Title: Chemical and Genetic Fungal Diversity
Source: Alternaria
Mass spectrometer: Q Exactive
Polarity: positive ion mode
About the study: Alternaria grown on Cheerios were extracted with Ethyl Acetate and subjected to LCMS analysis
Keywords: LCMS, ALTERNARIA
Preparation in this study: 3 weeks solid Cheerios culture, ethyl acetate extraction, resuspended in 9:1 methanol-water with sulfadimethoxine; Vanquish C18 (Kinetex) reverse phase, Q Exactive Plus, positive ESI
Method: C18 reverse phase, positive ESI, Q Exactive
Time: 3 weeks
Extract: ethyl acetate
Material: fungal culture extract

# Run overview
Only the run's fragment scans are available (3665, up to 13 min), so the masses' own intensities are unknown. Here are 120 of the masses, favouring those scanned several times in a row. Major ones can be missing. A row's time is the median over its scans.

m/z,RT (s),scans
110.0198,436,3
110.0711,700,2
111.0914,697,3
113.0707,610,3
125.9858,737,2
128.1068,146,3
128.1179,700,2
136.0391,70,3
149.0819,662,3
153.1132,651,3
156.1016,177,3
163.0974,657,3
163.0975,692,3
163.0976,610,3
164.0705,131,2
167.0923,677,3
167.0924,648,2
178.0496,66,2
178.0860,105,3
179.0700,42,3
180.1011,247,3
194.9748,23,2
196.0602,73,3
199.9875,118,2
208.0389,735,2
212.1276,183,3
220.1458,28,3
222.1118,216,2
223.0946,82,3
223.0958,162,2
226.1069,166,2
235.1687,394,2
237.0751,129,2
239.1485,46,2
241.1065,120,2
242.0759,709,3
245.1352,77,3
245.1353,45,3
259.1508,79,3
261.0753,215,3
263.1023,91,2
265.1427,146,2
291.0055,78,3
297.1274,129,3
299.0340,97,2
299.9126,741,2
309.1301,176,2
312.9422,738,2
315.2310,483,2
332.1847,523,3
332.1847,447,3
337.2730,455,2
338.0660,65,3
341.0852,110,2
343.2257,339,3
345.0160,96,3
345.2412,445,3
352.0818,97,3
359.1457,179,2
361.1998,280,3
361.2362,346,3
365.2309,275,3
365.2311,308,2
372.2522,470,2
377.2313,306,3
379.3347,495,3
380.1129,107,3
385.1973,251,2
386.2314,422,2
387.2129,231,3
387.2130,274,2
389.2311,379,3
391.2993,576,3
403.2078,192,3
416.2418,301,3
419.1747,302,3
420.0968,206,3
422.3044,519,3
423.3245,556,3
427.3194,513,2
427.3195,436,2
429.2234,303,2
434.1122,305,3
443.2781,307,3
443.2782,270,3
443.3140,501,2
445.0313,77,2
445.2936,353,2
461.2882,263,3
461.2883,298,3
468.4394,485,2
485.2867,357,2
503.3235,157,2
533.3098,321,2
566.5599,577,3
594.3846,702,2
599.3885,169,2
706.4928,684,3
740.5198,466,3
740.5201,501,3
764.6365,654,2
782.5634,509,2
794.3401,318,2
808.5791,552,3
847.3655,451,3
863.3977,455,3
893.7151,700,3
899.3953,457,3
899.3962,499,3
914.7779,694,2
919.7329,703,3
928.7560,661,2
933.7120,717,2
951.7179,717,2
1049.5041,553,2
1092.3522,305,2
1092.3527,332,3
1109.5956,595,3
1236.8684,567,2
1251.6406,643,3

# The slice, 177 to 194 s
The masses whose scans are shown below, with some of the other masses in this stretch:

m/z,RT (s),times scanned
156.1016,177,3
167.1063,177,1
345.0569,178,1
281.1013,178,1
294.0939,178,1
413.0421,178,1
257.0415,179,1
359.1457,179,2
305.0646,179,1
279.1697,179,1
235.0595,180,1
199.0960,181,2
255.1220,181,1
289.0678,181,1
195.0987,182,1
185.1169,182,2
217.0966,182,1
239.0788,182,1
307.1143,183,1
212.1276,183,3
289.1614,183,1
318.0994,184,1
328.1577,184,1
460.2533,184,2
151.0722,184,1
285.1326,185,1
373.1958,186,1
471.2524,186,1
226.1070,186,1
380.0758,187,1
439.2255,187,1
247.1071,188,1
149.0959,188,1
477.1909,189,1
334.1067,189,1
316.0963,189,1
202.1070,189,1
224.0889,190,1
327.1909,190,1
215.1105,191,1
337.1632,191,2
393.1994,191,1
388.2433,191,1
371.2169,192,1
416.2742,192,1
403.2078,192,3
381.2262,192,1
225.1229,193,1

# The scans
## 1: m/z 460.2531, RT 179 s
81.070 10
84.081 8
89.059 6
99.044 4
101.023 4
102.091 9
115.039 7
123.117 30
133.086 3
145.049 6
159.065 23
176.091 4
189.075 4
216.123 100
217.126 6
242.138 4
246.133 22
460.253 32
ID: Best ion formula, uncertain: C22H38NO9+.
Peak assignments:
- 81.070: C6H9+
- 84.081: C5H10N+
- 89.059: C4H9O2+
- 99.044: C5H7O2+
- 102.091: C5H12NO+
- 115.039: C5H7O3+
- 123.117: C9H15+
- 145.049: C6H9O4+
- 159.065: C7H11O4+
- 176.091: C7H14NO4+
- 216.123: C10H18NO4+
- 242.138: C12H20NO4+
- 246.133: C11H20NO5+
- 460.253: precursor

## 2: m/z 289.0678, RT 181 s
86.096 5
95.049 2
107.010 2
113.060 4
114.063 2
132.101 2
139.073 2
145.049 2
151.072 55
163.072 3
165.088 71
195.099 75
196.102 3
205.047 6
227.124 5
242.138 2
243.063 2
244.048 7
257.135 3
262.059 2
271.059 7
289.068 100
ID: Ion formula C13H14NaO6+; adduct and structure open. This ion alone may not settle the call.

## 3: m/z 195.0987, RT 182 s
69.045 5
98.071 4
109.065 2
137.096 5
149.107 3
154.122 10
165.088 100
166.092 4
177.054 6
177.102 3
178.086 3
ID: Best ion formula, uncertain: C7H11N6O+. Possibly formed in the source.
Peak assignments:
- 69.045: C3H5N2+
- 165.088: C6H9N6+ loss of CH2O

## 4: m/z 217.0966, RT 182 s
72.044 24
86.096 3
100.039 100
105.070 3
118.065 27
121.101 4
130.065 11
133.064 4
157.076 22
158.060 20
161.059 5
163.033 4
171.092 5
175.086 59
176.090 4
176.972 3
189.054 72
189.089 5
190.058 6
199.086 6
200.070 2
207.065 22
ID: Likely N-Acetyl-beta-oxotryptamine, CC(=O)NCC(=O)c1c[nH]c2ccccc12 (C12H12N2O2, [M+H]+). Class: Indoles and derivatives.
Chance of each structure for C12H12N2O2 [M+H]+:
- N-Acetyl-beta-oxotryptamine, CC(=O)NCC(=O)c1c[nH]c2ccccc12, p=0.70
- N-[(1S)-1-(1H-indol-3-yl)-2-oxoethyl]acetamide, CC(=O)NC(C=O)c1c[nH]c2ccccc12, p=0.04
- something else, p=0.26
Peak assignments:
- 72.044: C3H6NO+
- 100.039: C4H6NO2+ (piece *C(=O)CNC(C)=O)
- 118.065: C8H8N+ (piece *c1c[nH]c2ccccc12)
- 130.065: C9H8N+ indolylmethyl (quinolinium)
- 157.076: C10H9N2+ loss of C2H4O2
- 158.060: C10H8NO+ (piece *CC(=O)c1c[nH]c2ccccc12)
- 161.059: C10H9O2+ loss of C2H4N2
- 171.092: C11H11N2+ loss of CH2O2
- 175.086: C10H11N2O+ loss of C2H2O
- 199.086: C12H11N2O+ loss of H2O

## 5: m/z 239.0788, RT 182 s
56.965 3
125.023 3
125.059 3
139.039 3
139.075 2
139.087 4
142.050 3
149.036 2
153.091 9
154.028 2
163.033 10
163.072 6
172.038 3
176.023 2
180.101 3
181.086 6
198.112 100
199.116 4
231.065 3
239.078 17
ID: Appears at about the same time as scan 4, and together they fit one molecule, C12H12N2O2, as [M+H]+ there and [M+Na]+ here. That would make the ion C12H12N2NaO2+.

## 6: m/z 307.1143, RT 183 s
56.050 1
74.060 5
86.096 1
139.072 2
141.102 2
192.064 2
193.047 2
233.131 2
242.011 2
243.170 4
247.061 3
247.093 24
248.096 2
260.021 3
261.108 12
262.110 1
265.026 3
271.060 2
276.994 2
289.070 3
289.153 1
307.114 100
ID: Likely formula C14H20O6 ([M+Na]+, ion C14H20NaO6+).

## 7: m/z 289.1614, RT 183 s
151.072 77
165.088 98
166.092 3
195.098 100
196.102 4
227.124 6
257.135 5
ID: [M+H]+ of C10H20N6O4; best candidate, uncertain: COCN(CO)c1nc(N)nc(N(COC)COC)n1. Class: Organooxygen compounds.
Chance of each structure for C10H20N6O4 [M+H]+:
- COCN(CO)c1nc(N)nc(N(COC)COC)n1, p=0.50
- COCNc1nc(NCOC)nc(N(CO)COC)n1, p=0.13
- something else, p=0.37
Peak assignments:
- 195.098: C7H11N6O+
- 227.124: C8H15N6O2+ loss of C2H6O2
- 257.135: C9H17N6O3+ loss of CH4O

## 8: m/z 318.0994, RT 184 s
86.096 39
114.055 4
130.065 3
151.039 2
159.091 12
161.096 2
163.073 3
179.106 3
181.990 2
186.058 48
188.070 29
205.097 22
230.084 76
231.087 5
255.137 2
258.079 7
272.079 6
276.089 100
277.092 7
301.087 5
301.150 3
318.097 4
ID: Losses from the precursor: C2H2O to 276.089, C5H8O4 to 186.058. Small ions: 159.091 C10H11N2+, 86.096 C5H12N+. Often a marker: 86.096 (leucine or isoleucine immonium); isomers are possible.

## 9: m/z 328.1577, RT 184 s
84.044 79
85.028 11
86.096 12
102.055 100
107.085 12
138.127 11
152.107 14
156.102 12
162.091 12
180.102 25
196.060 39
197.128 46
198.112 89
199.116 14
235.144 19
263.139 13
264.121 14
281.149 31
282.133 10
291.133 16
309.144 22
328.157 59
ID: Small ions: 156.102 C8H14NO2+, 152.107 C9H14NO+, 138.127 C9H16N+, 107.085 C8H11+, 102.055 C4H8NO2+, 86.096 C5H12N+, 85.028 C4H5O2+, 84.044 C4H6NO+. Often a marker: 84.044 (glutamate or glutamine fragment); isomers are possible. Tentative formulas, best first: C16H26NO4S+ 0.10.

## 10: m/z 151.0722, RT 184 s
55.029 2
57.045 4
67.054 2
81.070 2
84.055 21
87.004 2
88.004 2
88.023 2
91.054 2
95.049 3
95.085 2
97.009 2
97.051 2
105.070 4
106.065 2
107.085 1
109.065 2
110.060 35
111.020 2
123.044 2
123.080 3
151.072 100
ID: Small ions: 110.060 C6H8NO+, 109.065 C7H9O+, 106.065 C7H8N+, 95.085 C7H11+, 95.049 C6H7O+, 84.055 C3H6N3+, 81.070 C6H9+, 67.054 C5H7+, 57.045 C2H5N2+.

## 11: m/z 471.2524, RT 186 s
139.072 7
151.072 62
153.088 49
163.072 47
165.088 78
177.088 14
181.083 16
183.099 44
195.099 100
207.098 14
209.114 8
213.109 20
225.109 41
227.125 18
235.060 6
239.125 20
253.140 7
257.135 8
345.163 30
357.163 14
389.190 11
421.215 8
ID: Not annotated.

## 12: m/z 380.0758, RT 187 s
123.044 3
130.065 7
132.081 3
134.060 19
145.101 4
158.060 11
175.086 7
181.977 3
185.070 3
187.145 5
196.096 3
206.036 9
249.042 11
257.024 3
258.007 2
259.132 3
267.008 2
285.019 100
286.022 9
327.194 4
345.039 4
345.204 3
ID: Likely formula C14H16Cl2N2O5 ([M+NH4]+, ion C14H20Cl2N3O5+).
Chance of each structure for C14H16Cl2N2O5 [M+NH4]+:
- CC(=O)OCC(NC(=O)C(Cl)Cl)C(O)c1ccc(C(N)=O)cc1 (in silico), p=0.13
- CC(=O)OCC(NC(=O)C(Cl)Cl)C(O)c1ccc(NC=O)cc1 (in silico), p=0.03
- something else, p=0.84
Peak assignments:
- 130.065: C9H8N+
- 134.060: C8H8NO+
- 158.060: C10H8NO+
- 175.086: C10H11N2O+
- 206.036: C11H9ClNO+
- 249.042: C12H10ClN2O2+
- 285.019: C12H11Cl2N2O2+

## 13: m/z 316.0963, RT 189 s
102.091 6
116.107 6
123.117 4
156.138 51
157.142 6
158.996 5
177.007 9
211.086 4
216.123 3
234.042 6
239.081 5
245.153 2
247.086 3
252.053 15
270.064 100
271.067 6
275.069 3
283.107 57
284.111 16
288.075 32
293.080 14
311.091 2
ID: Small ions: 116.107 C6H14NO+, 102.091 C5H12NO+.

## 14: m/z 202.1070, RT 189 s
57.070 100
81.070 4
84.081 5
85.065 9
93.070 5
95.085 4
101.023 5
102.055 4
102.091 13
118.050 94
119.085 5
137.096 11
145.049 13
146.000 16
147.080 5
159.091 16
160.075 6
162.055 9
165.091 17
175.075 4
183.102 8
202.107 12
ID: Best ion formula, uncertain: C9H16NO4+.
Peak assignments:
- 57.070: C4H9+
- 81.070: C6H9+
- 84.081: C5H10N+
- 85.065: C5H9O+
- 93.070: C7H9+
- 95.085: C7H11+
- 101.023: C4H5O3+
- 102.055: C4H8NO2+
- 102.091: C5H12NO+
- 118.050: C4H8NO3+ loss of C5H8O
- 145.049: C6H9O4+ loss of C3H7N
- 202.107: precursor

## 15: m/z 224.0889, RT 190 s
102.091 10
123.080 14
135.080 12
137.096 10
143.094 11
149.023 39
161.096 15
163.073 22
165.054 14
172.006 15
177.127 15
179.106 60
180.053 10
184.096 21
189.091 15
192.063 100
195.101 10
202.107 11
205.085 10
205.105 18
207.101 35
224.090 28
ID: Best ion formula, uncertain: C9H15NNaO4+. A better scan would help confirm this.

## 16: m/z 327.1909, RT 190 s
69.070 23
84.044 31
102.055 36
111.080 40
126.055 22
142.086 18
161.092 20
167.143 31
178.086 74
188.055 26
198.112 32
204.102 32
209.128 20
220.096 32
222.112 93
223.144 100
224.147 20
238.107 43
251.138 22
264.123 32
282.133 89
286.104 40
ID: Losses from the precursor: C2H7N to 282.133. Small ions: 167.143 C11H19O+, 161.092 C6H13N2O3+, 142.086 C7H12NO2+, 126.055 C6H8NO2+, 111.080 C7H11O+, 102.055 C4H8NO2+, 84.044 C4H6NO+, 69.070 C5H9+. Often a marker: 84.044 (glutamate or glutamine fragment); isomers are possible. Tentative formulas, best first: C16H27N2O5+ 0.41.

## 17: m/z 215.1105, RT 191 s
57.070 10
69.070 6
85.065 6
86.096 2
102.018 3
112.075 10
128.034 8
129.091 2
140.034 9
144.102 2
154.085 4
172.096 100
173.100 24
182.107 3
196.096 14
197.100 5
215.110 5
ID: Likely formula C10H15NO4 ([M+H]+, ion C10H16NO4+). What was isolated is the M+1 isotope of that ion.

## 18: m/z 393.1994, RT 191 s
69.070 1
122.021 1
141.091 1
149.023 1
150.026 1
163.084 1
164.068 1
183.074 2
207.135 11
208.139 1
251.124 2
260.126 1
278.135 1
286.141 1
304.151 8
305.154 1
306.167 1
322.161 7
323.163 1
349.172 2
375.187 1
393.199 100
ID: Best ion formula, uncertain: C18H30N2NaO6+.
Peak assignments:
- 69.070: C5H9+
- 122.021: C4H5NNaO2+
- 141.091: C8H13O2+
- 149.023: C8H5O3+
- 163.084: C7H12N2NaO+
- 164.068: C7H11NNaO2+
- 183.074: C6H12N2NaO3+
- 207.135: C11H20NaO2+
- 251.124: C12H20NaO4+
- 260.126: C13H19NNaO3+
- 278.135: C13H21NNaO4+
- 286.141: C15H21NNaO3+
- 304.151: C15H23NNaO4+ loss of C3H7NO2
- 306.167: C15H25NNaO4+ loss of C3H5NO2
- 322.161: C15H25NNaO5+ loss of C3H5NO
- 349.172: C16H26N2NaO5+ loss of C2H4O
- 375.187: C18H28N2NaO5+ loss of H2O
- 393.199: precursor

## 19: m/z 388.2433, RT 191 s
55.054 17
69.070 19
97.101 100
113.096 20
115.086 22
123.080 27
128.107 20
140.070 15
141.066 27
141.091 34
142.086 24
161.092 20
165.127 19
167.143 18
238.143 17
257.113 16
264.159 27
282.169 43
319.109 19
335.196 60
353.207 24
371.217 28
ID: Likely formula C18H30N2O6 ([M+NH4]+, ion C18H34N3O6+).
Peak assignments:
- 55.054: C4H7+
- 69.070: C5H9+
- 97.101: C7H13+
- 113.096: C7H13O+
- 115.086: C5H11N2O+
- 123.080: C8H11O+
- 128.107: C7H14NO+
- 140.070: C7H10NO2+
- 141.066: C6H9N2O2+
- 141.091: C8H13O2+
- 142.086: C7H12NO2+
- 161.092: C6H13N2O3+
- 165.127: C11H17O+
- 167.143: C11H19O+
- 238.143: C13H20NO3+
- 257.113: C11H17N2O5+
- 264.159: C15H22NO3+
- 282.169: C15H24NO4+
- 335.196: C18H27N2O4+ loss of 2 H2O + NH3
- 353.207: C18H29N2O5+ loss of H2O + NH3
- 371.217: C18H31N2O6+ loss of NH3

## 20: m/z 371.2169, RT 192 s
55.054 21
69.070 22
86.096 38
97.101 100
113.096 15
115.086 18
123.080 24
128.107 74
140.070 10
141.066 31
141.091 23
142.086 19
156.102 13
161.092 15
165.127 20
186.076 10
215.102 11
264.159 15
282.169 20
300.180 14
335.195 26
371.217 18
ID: Elutes with scan 19, and the two masses fit one molecule, C18H30N2O6, as [M+NH4]+ there and [M+H]+ here. The ion is then C18H31N2O6+.
Peak assignments:
- 55.054: C4H7+
- 69.070: C5H9+
- 86.096: C5H12N+
- 97.101: C7H13+
- 113.096: C7H13O+
- 115.086: C5H11N2O+
- 123.080: C8H11O+
- 128.107: C7H14NO+
- 140.070: C7H10NO2+
- 141.066: C6H9N2O2+
- 141.091: C8H13O2+
- 142.086: C7H12NO2+
- 156.102: C8H14NO2+
- 161.092: C6H13N2O3+
- 165.127: C11H17O+
- 186.076: C8H12NO4+
- 215.102: C9H15N2O4+
- 264.159: C15H22NO3+
- 282.169: C15H24NO4+ loss of C3H7NO2
- 300.180: C15H26NO5+ loss of C3H5NO
- 335.195: C18H27N2O4+ loss of 2 H2O
- 371.217: precursor

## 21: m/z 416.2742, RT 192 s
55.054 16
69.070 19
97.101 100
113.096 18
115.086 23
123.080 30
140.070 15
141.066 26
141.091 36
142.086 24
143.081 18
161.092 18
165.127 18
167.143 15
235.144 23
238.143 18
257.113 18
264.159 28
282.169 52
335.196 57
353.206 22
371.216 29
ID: Losses from the precursor: C2H7N to 371.216. Small ions: 167.143 C11H19O+, 165.127 C11H17O+, 161.092 C6H13N2O3+, 143.081 C6H11N2O2+, 142.086 C7H12NO2+, 141.091 C8H13O2+, 141.066 C6H9N2O2+, 140.070 C7H10NO2+, 123.080 C8H11O+, 115.086 C5H11N2O+, 113.096 C7H13O+, 97.101 C7H13+, 69.070 C5H9+, 55.054 C4H7+. Tentative formulas, best first: C20H38N3O6+ 0.46.

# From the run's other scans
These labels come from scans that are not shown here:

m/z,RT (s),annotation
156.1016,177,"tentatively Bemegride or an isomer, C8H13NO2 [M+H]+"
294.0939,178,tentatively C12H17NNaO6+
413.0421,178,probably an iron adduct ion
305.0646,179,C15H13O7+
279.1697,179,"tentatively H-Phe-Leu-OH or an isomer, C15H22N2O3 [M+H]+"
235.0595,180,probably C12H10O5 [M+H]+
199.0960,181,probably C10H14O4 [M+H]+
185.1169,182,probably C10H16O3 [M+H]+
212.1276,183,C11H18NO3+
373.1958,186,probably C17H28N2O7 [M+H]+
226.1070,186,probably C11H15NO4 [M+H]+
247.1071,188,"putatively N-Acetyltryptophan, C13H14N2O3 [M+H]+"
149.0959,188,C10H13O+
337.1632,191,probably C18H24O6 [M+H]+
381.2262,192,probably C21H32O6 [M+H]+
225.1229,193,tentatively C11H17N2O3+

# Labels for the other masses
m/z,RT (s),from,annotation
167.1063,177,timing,probably [M+H-H2O]+ of the molecule that gives 185.1169 (C10H16O3)
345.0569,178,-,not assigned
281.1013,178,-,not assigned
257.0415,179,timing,probably [M+Na]+ of the molecule that gives 235.0595 (C12H10O5)
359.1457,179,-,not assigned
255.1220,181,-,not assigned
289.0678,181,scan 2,probably C13H14NaO6+
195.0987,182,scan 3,tentatively C7H11N6O+
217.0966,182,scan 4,"likely N-Acetyl-beta-oxotryptamine, C12H12N2O2 [M+H]+"
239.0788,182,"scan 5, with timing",probably [M+Na]+ of the molecule that gives 217.0966 (likely N-Acetyl-beta-oxotryptamine)
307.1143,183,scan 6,probably C14H20O6 [M+Na]+
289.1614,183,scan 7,"tentatively COCN(CO)c1nc(N)nc(N(COC)COC)n1, C10H20N6O4 [M+H]+, usually a lab contaminant"
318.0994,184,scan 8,not assigned
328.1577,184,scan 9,not assigned
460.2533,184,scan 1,tentatively C22H38NO9+
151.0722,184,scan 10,not assigned
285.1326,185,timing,probably [M+H]+ of the molecule that gives 307.1143 (C14H20O6)
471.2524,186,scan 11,not assigned
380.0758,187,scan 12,probably C14H16Cl2N2O5 [M+NH4]+
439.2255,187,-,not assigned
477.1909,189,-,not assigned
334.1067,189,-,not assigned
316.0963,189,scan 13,not assigned
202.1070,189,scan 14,tentatively C9H16NO4+
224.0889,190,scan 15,tentatively C9H15NNaO4+
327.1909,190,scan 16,not assigned
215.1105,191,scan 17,perhaps an isotope peak of C10H16NO4+
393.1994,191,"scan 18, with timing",probably [M+Na]+ of the molecule that gives 388.2433 (C18H30N2O6)
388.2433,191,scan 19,probably C18H30N2O6 [M+NH4]+
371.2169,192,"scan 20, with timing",probably [M+H]+ of the molecule that gives 388.2433 (C18H30N2O6)
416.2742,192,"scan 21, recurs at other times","not assigned (perhaps background, or a peak's tail)"
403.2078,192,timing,probably [M+Na]+ of the molecule that gives 381.2262 (C21H32O6)

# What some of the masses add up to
- At 180 s, 2 masses probably come from one molecule, C12H10O5: 235.0595 [M+H]+ and 257.0415 [M+Na]+.
- At 182 s, 2 masses probably come from one molecule, C10H16O3: 185.1169 [M+H]+ and 167.1063 [M+H-H2O]+.
- At 182 s, 2 masses probably come from one molecule, likely N-Acetyl-beta-oxotryptamine (C12H12N2O2): 217.0966 [M+H]+ and 239.0788 [M+Na]+.
- At 183 s, 2 masses probably come from one molecule, C14H20O6: 307.1143 [M+Na]+ and 285.1326 [M+H]+.
- At 191 s, 3 masses probably come from one molecule, C18H30N2O6: 388.2433 [M+NH4]+, 371.2169 [M+H]+ and 393.1994 [M+Na]+.
- At 192 s, 2 masses probably come from one molecule, C21H32O6: 381.2262 [M+H]+ and 403.2078 [M+Na]+.